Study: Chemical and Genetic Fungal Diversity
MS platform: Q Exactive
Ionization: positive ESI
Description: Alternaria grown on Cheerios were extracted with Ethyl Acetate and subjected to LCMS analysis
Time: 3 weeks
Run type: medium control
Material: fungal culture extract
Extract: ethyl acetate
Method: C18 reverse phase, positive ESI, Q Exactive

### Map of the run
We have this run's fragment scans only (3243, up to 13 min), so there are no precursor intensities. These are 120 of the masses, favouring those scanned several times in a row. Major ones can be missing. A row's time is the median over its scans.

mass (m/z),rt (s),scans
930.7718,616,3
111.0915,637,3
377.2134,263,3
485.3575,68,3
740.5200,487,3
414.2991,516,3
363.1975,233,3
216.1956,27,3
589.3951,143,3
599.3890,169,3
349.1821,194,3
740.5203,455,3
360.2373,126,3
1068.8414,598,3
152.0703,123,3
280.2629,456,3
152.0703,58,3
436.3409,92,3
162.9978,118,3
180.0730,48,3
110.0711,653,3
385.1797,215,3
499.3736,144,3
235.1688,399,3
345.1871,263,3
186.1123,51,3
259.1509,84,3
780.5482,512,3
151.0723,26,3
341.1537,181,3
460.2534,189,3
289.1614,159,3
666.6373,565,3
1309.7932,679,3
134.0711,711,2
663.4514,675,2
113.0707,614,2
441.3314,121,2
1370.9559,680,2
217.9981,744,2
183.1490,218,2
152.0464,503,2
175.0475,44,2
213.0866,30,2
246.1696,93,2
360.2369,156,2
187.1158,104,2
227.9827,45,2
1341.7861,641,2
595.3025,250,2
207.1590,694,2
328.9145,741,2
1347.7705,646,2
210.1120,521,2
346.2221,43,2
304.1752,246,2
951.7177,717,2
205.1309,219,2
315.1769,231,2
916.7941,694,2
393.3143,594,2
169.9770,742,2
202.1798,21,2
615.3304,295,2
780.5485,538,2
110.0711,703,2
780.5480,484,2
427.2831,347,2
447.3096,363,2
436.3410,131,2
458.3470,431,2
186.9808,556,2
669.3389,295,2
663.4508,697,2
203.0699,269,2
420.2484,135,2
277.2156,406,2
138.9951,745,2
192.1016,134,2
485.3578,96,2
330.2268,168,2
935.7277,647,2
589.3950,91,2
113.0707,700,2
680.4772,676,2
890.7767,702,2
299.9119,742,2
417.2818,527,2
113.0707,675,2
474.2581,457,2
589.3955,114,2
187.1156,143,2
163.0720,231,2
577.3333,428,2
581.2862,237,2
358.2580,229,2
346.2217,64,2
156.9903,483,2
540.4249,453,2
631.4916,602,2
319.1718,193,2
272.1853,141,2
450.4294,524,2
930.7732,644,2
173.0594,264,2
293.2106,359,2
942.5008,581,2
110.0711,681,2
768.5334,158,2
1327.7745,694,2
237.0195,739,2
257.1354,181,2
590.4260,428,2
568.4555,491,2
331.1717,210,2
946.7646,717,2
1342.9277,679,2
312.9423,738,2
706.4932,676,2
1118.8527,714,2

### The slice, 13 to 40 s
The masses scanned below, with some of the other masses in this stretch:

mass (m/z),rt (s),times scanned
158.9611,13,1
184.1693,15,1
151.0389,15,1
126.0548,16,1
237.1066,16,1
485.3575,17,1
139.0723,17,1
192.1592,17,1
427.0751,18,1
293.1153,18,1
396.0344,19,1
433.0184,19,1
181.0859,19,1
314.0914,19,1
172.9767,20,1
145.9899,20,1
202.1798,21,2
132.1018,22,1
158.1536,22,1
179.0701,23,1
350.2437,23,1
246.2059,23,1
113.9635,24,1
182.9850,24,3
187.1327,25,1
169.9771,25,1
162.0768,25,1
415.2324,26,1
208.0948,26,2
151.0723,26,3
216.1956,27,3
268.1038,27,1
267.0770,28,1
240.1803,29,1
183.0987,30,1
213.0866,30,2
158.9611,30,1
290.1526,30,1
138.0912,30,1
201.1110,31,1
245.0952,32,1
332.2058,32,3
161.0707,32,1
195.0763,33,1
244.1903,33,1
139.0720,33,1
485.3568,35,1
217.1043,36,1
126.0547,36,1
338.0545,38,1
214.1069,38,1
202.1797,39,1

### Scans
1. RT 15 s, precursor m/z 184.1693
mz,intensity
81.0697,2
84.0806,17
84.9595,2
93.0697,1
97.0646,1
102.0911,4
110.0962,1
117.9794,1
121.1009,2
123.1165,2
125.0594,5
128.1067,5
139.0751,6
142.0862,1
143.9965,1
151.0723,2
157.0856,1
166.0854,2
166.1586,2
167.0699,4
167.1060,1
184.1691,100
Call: Ion formula probably C11H22NO+. Estimated probability 0.69.
Annotated peaks: 81.0697 C6H9+ | 84.0806 C5H10N+ | 93.0697 C7H9+ | 97.0646 C6H9O+ (loss of C5H13N) | 102.0911 C5H12NO+ (loss of C6H10) | 110.0962 C7H12N+ (loss of C4H10O) | 121.1009 C9H13+ | 123.1165 C9H15+ (loss of C2H7NO) | 128.1067 C7H14NO+ (loss of C4H8) | 166.1586 C11H20N+ (loss of H2O) | 184.1691 precursor

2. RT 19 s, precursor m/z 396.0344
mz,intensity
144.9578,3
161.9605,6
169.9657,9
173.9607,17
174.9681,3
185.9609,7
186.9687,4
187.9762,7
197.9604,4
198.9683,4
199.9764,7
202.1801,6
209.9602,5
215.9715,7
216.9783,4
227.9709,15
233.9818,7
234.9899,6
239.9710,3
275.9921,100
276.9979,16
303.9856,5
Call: Reads as inorganic or metal-containing ion. Estimated probability 0.80.

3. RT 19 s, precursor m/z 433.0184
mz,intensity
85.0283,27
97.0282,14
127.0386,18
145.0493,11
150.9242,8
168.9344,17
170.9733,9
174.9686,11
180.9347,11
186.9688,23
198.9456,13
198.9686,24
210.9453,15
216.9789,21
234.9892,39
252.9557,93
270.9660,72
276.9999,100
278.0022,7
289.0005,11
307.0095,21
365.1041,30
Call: Precursor loses C6H10O5 to 270.9660, C6H12O6 to 252.9557. Small ions: 145.0493 C6H9O4+, 127.0386 C6H7O3+, 97.0282 C5H5O2+, 85.0283 C4H5O2+. Formula: undetermined. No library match.

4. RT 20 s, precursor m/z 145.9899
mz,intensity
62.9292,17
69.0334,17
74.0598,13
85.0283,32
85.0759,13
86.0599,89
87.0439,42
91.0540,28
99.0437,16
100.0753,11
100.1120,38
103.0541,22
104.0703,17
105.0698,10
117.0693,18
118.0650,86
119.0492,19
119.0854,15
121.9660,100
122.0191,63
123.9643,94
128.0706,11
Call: Formula: undetermined. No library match.

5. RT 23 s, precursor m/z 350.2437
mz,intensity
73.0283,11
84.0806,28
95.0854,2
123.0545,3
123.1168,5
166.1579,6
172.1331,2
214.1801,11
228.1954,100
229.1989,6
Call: Small ions: 84.0806 C5H10N+, 73.0283 C3H5O2+. Formula candidates: C19H32N3O3+, score 0.35. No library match.

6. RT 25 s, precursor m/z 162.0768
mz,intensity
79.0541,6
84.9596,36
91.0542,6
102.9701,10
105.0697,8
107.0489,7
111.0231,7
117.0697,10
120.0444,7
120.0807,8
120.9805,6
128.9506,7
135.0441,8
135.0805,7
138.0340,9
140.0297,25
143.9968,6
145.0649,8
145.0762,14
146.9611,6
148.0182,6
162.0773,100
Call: Small ions: 120.0807 C8H10N+, 117.0697 C9H9+, 107.0489 C7H7O+, 105.0697 C8H9+, 91.0542 C7H7+. Formula: undetermined. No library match.

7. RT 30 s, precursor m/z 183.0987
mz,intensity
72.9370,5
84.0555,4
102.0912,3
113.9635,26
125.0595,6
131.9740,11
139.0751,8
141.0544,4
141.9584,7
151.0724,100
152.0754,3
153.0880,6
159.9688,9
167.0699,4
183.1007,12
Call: Ion formula probably C6H11N6O+. May be an in-source fragment. Estimated probability 0.86.

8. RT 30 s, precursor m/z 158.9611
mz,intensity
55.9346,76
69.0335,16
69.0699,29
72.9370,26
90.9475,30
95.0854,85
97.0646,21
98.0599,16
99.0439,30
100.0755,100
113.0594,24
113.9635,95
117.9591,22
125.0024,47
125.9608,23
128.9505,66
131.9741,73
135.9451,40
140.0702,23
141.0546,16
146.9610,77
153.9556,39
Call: Likely iron adduct ion: FeC3H5NO3+. Estimated probability 0.96.

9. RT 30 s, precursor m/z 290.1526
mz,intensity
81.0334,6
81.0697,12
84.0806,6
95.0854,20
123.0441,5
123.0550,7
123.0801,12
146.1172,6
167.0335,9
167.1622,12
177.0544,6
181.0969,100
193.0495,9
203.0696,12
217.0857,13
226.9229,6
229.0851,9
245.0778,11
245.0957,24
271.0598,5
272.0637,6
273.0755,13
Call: Precursor loses C2H7N to 245.0957. Small ions: 146.1172 C7H16NO2+, 123.0801 C8H11O+, 95.0854 C7H11+, 84.0806 C5H10N+, 81.0697 C6H9+, 81.0334 C5H5O+. Formula candidates: C12H24N3O3S+, score 0.17. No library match.

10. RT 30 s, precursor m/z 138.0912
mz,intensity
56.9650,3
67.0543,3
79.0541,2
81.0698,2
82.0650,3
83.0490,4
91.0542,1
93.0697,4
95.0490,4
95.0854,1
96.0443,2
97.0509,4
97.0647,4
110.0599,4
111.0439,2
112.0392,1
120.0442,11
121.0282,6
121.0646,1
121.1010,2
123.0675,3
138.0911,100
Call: The ion is C8H12NO+. Estimated probability 0.91.
Annotated peaks: 67.0543 C5H7+ (loss of C3H5NO) | 79.0541 C6H7+ (loss of C2H5NO) | 81.0698 C6H9+ (loss of C2H3NO) | 82.0650 C5H8N+ (loss of C3H4O) | 83.0490 C5H7O+ (loss of C3H5N) | 91.0542 C7H7+ (loss of CH5NO) | 93.0697 C7H9+ (loss of CH3NO) | 95.0490 C6H7O+ (loss of C2H5N) | 95.0854 C7H11+ (loss of HNCO) | 96.0443 C5H6NO+ (loss of C3H6) | 97.0647 C6H9O+ (loss of C2H3N) | 110.0599 C6H8NO+ (loss of C2H4) | 121.0646 C8H9O+ (loss of NH3) | 123.0675 C7H9NO+• | 138.0911 precursor

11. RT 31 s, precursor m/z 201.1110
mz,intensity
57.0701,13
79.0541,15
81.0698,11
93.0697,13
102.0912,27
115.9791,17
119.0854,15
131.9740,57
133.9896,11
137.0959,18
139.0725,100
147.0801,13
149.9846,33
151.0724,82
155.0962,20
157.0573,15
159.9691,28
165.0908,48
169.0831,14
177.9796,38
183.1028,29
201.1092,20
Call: C10H17O4+; most likely C10H16O4 as [M+H]+. No structure assigned. Much of the strong signal is not assigned to this ion.

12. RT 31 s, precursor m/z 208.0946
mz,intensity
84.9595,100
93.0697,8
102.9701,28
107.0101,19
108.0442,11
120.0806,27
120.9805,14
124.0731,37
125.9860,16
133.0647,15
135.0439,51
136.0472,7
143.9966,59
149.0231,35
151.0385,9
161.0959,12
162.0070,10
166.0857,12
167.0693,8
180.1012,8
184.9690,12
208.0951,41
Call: Ion formula probably C9H15NNaO3+. The call may need more than this one scan. Much of the strong signal is not assigned to this ion.

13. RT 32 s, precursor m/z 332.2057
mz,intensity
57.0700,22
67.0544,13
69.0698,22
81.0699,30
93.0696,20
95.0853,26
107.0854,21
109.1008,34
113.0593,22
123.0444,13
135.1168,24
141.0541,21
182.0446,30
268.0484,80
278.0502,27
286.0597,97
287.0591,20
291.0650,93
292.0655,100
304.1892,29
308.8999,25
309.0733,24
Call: Ion formula probably C16H30NO6+. This scan alone may not settle the call. Much of the strong signal is not assigned to this ion.

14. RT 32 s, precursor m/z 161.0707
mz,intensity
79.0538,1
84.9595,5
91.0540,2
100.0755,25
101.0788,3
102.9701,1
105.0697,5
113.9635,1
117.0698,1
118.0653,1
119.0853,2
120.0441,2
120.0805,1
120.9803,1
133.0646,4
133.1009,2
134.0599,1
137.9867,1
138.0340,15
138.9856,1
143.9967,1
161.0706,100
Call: C9H9N2O+; most likely C9H8N2O as [M+H]+. No structure assigned.

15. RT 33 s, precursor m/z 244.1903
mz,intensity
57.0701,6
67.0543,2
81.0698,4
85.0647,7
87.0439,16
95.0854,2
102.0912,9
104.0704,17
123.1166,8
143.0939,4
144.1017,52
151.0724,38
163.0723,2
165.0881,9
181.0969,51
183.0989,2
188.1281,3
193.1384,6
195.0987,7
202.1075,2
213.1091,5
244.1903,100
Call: C13H26NO3+; most likely C13H25NO3 as [M+H]+. No structure assigned. Estimated probability 0.85.
Ranked candidates for C13H25NO3 [M+H]+: 0.09 CC(=O)OCCN1C(C)(C)CC(O)CC1(C)C (in silico) | 0.03 CC1(C)CC(O)CC(C)(C)N1CCCC(=O)O | 0.88 not listed
Annotated peaks: 57.0701 C4H9+ | 81.0698 C6H9+ | 85.0647 C5H9O+ | 87.0439 C4H7O2+ | 95.0854 C7H11+ | 102.0912 C5H12NO+ | 104.0704 C4H10NO2+ | 123.1166 C9H15+ | 144.1017 C7H14NO2+ | 188.1281 C9H18NO3+ (loss of C4H8) | 244.1903 precursor

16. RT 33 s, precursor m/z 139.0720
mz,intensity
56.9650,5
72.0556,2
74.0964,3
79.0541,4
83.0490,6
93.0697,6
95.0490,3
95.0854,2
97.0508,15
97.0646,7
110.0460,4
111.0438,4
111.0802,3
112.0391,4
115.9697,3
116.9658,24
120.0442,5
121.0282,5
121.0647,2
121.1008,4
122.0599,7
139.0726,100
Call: The ion is C4H7N6+. This scan alone may not settle the call.

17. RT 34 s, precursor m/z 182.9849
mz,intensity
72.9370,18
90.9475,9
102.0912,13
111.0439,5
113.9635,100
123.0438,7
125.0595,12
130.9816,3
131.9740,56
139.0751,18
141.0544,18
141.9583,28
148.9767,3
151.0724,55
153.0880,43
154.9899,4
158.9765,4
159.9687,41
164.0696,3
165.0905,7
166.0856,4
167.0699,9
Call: Likely iron adduct ion: FeC5H7N2O2+. Estimated probability 0.52.

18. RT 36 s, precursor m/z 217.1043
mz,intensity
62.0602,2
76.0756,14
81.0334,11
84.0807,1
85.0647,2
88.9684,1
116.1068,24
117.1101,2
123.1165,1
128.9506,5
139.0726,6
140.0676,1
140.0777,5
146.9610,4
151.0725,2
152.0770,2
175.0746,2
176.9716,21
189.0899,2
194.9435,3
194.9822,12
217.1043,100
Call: Reads as inorganic or metal-containing ion. This scan alone may not settle the call. Estimated probability 0.78.

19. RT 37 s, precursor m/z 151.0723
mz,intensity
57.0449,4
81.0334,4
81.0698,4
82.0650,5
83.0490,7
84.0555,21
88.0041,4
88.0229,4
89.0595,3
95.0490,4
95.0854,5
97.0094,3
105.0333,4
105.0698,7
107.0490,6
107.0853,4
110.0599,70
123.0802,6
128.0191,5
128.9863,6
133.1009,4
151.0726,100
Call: Small ions: 110.0599 C6H8NO+, 107.0490 C7H7O+, 95.0854 C7H11+, 95.0490 C6H7O+, 84.0555 C3H6N3+, 83.0490 C5H7O+, 82.0650 C5H8N+, 81.0698 C6H9+, 81.0334 C5H5O+, 57.0449 C2H5N2+. Formula: undetermined. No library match.

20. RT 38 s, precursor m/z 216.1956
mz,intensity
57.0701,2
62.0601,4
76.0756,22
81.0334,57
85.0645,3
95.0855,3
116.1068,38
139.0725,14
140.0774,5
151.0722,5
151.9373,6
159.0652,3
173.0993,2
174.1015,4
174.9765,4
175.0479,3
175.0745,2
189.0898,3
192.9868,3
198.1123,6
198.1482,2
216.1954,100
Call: C12H26NO2+; most likely C12H25NO2 as [M+H]+. No structure assigned. Estimated probability 0.76.
Annotated peaks: 57.0701 C4H9+ | 62.0601 C2H8NO+ | 76.0756 C3H10NO+ | 81.0334 C5H5O+ | 85.0645 C5H9O+ | 95.0855 C7H11+ | 116.1068 C6H14NO+ | 216.1954 precursor

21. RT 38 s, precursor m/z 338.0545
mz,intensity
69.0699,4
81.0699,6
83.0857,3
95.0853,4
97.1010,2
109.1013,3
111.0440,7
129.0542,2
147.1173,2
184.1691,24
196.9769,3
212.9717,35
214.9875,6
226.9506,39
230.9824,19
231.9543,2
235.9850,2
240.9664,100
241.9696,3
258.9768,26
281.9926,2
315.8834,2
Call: Reads as inorganic or metal-containing ion. Estimated probability 0.80.

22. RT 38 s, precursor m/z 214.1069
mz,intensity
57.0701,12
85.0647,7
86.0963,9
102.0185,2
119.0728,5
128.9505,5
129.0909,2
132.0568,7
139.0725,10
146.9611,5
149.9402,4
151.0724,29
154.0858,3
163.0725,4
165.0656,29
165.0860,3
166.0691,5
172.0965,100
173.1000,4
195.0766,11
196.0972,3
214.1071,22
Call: C10H16NO4+; most likely C10H15NO4 as [M+H]+. No structure assigned. Estimated probability 0.84.
Annotated peaks: 57.0701 C4H9+ | 85.0647 C5H9O+ | 86.0963 C5H12N+ | 172.0965 C8H14NO3+ (loss of C2H2O) | 214.1071 precursor

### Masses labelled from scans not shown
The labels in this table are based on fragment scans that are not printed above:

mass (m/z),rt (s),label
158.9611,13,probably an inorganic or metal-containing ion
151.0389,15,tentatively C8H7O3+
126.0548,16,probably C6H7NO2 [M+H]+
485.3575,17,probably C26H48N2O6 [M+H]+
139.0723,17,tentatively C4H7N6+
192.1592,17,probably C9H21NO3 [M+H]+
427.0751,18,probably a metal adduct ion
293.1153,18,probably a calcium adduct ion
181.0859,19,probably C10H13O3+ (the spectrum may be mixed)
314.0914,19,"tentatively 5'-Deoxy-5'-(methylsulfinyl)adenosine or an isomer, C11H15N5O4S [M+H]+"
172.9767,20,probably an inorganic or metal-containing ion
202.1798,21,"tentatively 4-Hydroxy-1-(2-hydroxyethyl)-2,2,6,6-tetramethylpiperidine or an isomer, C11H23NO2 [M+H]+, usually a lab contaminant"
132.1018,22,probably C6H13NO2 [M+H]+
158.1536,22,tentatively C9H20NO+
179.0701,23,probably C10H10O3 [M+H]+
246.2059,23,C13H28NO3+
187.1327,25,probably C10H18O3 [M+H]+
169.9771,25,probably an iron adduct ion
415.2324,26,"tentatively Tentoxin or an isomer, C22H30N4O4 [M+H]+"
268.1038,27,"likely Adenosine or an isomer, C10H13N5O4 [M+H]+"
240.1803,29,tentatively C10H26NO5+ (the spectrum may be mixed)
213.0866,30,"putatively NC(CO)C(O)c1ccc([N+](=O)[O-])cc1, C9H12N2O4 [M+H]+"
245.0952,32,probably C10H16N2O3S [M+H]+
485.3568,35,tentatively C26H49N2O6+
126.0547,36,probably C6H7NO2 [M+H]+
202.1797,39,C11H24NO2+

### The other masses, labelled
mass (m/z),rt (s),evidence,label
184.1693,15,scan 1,tentatively C11H22NO+
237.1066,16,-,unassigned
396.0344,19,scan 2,probably an inorganic or metal-containing ion
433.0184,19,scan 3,unassigned
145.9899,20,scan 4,unassigned
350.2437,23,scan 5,unassigned
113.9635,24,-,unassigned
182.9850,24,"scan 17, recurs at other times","probably an iron adduct ion (perhaps background, or a peak's tail)"
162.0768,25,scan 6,unassigned
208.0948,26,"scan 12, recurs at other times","tentatively C9H15NNaO3+ (the spectrum may be mixed) (perhaps background, or a peak's tail)"
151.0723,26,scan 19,unassigned
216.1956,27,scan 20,probably C12H25NO2 [M+H]+
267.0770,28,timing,probably [M+Na]+ of the molecule that gives 245.0952 (C10H16N2O3S)
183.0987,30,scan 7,tentatively C6H11N6O+
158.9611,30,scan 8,probably an iron adduct ion
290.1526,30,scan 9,unassigned
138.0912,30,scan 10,C8H12NO+
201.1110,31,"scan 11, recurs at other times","probably C10H16O4 [M+H]+ (the spectrum may be mixed) (perhaps background, or a peak's tail)"
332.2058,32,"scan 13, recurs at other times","tentatively C16H30NO6+ (the spectrum may be mixed) (perhaps background, or a peak's tail)"
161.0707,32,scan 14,probably C9H8N2O [M+H]+
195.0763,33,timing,probably [M+H-H2O]+ of the molecule that gives 213.0866 (putatively NC(CO)C(O)c1ccc([N+](=O)[O-])cc1)
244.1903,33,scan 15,probably C13H25NO3 [M+H]+
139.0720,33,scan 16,probably C4H7N6+
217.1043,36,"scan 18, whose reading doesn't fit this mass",unassigned
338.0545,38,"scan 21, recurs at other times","probably an inorganic or metal-containing ion (perhaps background, or a peak's tail)"
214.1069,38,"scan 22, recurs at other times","probably C10H15NO4 [M+H]+ (perhaps background, or a peak's tail)"

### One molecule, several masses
- At 30 s, 2 masses probably come from one molecule, putatively NC(CO)C(O)c1ccc([N+](=O)[O-])cc1 (C9H12N2O4): 213.0866 [M+H]+ and 195.0763 [M+H-H2O]+.
- At 32 s, 2 masses probably come from one molecule, C10H16N2O3S: 245.0952 [M+H]+ and 267.0770 [M+Na]+.